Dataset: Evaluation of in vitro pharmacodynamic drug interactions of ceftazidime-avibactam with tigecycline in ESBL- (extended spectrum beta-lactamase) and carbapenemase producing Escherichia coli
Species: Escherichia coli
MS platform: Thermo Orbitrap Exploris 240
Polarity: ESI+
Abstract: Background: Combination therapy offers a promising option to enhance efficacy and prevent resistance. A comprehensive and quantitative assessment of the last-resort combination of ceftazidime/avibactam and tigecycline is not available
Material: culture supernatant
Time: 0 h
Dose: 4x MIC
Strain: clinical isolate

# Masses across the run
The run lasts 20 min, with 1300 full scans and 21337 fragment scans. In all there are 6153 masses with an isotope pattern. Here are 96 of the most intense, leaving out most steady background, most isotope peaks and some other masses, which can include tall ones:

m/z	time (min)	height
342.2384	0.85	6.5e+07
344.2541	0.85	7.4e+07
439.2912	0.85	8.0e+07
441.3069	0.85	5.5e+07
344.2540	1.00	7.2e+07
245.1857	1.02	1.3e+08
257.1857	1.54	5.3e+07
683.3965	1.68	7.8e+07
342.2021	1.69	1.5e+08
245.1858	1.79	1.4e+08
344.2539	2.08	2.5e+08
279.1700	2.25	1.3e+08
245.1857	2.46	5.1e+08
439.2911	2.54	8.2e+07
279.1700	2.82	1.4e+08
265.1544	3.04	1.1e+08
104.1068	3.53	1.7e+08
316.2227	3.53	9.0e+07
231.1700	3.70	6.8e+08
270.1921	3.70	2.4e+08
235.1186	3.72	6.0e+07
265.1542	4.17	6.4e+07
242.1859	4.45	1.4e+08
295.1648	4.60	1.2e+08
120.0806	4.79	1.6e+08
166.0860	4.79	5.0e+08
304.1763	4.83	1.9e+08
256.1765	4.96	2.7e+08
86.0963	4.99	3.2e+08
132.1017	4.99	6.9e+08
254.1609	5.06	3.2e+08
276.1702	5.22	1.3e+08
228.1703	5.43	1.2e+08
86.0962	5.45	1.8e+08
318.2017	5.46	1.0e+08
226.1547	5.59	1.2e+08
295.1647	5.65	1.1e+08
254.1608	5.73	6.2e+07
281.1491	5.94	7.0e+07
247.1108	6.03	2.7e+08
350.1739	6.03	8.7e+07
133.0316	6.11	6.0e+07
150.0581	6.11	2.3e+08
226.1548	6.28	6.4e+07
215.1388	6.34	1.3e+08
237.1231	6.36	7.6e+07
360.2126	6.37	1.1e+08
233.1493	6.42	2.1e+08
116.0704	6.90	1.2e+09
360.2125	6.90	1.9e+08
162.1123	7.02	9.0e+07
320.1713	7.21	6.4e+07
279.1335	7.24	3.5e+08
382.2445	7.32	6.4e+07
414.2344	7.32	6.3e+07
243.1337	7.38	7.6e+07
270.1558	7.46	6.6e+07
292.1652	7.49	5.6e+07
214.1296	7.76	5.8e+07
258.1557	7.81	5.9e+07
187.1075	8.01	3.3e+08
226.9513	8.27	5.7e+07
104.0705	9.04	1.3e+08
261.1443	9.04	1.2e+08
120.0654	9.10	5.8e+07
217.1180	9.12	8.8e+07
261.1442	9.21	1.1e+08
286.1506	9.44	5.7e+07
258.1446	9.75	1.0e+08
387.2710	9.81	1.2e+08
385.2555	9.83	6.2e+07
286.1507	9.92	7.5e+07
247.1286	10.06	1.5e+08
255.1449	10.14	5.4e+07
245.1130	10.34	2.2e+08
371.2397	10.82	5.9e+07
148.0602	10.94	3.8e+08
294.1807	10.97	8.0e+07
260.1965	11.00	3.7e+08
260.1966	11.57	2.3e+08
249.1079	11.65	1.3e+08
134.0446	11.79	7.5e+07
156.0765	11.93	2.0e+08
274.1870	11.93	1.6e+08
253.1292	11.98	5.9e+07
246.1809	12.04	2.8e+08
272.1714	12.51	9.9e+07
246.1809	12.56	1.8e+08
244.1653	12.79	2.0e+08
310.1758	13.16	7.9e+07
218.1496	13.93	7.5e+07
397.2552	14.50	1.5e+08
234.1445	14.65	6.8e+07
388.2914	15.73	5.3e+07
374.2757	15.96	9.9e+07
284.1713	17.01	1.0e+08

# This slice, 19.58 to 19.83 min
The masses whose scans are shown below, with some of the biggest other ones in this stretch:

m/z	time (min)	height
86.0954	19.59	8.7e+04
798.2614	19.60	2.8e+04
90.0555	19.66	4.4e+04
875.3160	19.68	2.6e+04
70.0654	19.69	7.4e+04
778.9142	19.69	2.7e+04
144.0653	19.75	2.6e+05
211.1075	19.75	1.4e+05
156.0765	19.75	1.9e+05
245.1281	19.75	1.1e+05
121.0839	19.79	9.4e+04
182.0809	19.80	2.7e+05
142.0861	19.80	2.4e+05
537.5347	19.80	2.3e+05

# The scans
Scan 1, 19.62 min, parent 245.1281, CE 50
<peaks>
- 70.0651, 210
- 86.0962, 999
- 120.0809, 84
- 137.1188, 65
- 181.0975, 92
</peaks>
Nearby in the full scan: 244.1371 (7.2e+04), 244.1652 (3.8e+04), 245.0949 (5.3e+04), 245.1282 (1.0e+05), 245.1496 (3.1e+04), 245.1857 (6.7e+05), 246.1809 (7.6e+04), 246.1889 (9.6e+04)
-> [M+H]+ of C14H16N2O2; a weak lead is cyclo(L-Phe-D-Pro), O=C1NC(Cc2ccccc2)C(=O)N2CCCC12 or something close to it. The spectrum may be mixed.
Fragment ions: m/z 181.0975 C9H13N2O2+ (C5H4 lost); m/z 120.0809 C8H10N+ (C6H7NO2 lost); m/z 86.0962 C5H12N+ (C9H5NO2 lost); m/z 70.0651 C4H8N+ (C10H9NO2 lost)

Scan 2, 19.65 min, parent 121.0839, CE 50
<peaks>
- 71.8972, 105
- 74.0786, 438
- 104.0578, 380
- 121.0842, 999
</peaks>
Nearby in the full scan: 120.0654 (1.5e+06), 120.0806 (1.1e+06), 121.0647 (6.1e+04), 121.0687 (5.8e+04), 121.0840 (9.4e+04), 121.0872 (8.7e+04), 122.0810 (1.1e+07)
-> Best ion formula, uncertain: C8H10N+. The selected precursor is its M+1 isotope peak. The spectrum may be mixed.

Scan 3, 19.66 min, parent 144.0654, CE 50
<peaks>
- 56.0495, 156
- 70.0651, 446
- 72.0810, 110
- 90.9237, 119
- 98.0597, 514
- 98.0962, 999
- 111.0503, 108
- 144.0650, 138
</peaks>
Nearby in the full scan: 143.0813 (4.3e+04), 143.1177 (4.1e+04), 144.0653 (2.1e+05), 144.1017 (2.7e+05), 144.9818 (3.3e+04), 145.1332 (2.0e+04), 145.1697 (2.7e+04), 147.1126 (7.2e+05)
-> C6H10NO3+; most likely C6H9NO3 as [M+H]+. No structure assigned. The spectrum may be mixed.
Fragment ions: m/z 144.0650 C6H10NO3+ (precursor); m/z 98.0597 C5H8NO+ (CH2O2 lost); m/z 72.0810 C4H10N+ (C2O3 lost); m/z 70.0651 C4H8N+ (C2H2O3 lost); m/z 56.0495 C3H6N+ (C3H4O3 lost)

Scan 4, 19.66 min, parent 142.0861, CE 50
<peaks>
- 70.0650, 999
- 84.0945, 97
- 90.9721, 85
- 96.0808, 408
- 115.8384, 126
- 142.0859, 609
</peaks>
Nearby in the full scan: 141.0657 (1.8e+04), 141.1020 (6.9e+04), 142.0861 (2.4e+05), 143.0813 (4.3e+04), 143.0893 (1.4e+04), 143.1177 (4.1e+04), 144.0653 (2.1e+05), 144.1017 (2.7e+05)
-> C7H12NO2+; most likely C7H11NO2 as [M+H]+. No structure assigned.
Fragment ions: m/z 142.0859 C7H12NO2+ (precursor); m/z 96.0808 C6H10N+ (CH2O2 lost); m/z 70.0650 C4H8N+ (C3H4O2 lost)

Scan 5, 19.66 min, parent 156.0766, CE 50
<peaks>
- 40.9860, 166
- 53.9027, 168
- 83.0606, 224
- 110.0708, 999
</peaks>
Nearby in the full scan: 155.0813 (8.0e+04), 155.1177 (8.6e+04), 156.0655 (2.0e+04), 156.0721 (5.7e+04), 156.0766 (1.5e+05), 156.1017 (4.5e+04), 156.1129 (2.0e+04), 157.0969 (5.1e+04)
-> C6H10N3O2+; most likely C6H9N3O2 as [M+H]+. No structure assigned. Likely class: Carboxylic acids and derivatives.
Structure candidates for C6H9N3O2 [M+H]+, most likely first: histidine, NC(Cc1c[nH]cn1)C(=O)O 43%; none of these 57%
Fragment ions: m/z 110.0708 C5H8N3+ (CH2O2 lost); m/z 83.0606 C4H7N2+ (C2H3NO2 lost)

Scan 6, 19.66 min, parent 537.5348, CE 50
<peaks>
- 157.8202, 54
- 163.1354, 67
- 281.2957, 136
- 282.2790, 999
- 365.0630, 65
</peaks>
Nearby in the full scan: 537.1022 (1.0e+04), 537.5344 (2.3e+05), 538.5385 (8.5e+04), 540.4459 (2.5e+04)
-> C34H69N2O2+; most likely C34H68N2O2 as [M+H]+. No structure assigned.
Structure candidates for C34H68N2O2 [M+H]+, most likely first: N-[2-(hexadecanoylamino)ethyl]hexadecanamide, CCCCCCCCCCCCCCCC(=O)NCCNC(=O)CCCCCCCCCCCCCCC 47%; 2-hexyl-N-[2-(2-hexyldecanoylamino)ethyl]decanamide, CCCCCCCCC(CCCCCC)C(=O)NCCNC(=O)C(CCCCCC)CCCCCCCC 7%; none of these 46%
Fragment ions: m/z 282.2790 C18H36NO+; m/z 281.2957 C18H37N2+

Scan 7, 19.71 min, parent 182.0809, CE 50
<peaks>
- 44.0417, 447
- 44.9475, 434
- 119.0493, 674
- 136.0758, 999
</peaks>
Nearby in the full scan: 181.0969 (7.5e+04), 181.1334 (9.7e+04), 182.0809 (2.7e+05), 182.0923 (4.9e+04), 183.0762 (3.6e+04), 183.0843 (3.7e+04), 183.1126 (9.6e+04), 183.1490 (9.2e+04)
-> C9H12NO3+; most likely C9H11NO3 as [M+H]+. No structure assigned.
Fragment ions: m/z 136.0758 C8H10NO+ (CH2O2 lost); m/z 119.0493 C8H7O+ (CH5NO2 lost)

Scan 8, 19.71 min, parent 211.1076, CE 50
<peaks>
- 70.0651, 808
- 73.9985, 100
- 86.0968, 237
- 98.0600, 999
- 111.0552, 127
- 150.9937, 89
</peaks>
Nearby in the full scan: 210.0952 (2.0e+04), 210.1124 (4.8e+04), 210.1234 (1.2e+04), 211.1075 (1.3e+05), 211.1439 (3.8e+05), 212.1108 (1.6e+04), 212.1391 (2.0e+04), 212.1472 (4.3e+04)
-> Ion formula C10H15N2O3+; adduct and structure open.
Structure candidates for C10H14N2O3 [M+H]+, most likely first: Cyclic-Pro-hyp, O=C1C2CC(O)CN2C(=O)C2CCCN12 11%; none of these 89%
Fragment ions: m/z 111.0552 C5H7N2O+ (C5H8O2 lost); m/z 98.0600 C5H8NO+ (C5H7NO2 lost); m/z 86.0968 C5H12N+ (C5H3NO3 lost); m/z 70.0651 C4H8N+ (C6H7NO3 lost)

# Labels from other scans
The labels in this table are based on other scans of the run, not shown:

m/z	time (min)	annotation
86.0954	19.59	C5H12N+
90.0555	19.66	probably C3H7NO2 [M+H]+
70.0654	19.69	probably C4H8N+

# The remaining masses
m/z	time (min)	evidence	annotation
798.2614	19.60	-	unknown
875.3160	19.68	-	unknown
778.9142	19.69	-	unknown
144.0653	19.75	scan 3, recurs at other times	probably C6H9NO3 [M+H]+ (the spectrum may be mixed) (perhaps background, or a peak's tail)
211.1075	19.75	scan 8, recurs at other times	C10H15N2O3+ (perhaps background, or a peak's tail)
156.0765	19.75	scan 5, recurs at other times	probably C6H9N3O2 [M+H]+ (perhaps background, or a peak's tail)
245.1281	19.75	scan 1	tentatively cyclo(L-Phe-D-Pro) or an isomer, C14H16N2O2 [M+H]+ (the spectrum may be mixed)
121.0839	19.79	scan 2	perhaps an isotope peak of C8H10N+
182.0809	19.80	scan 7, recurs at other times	probably C9H11NO3 [M+H]+ (perhaps background, or a peak's tail)
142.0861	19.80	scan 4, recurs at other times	probably C7H11NO2 [M+H]+ (perhaps background, or a peak's tail)
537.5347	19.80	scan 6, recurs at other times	probably C34H68N2O2 [M+H]+ (perhaps background, or a peak's tail)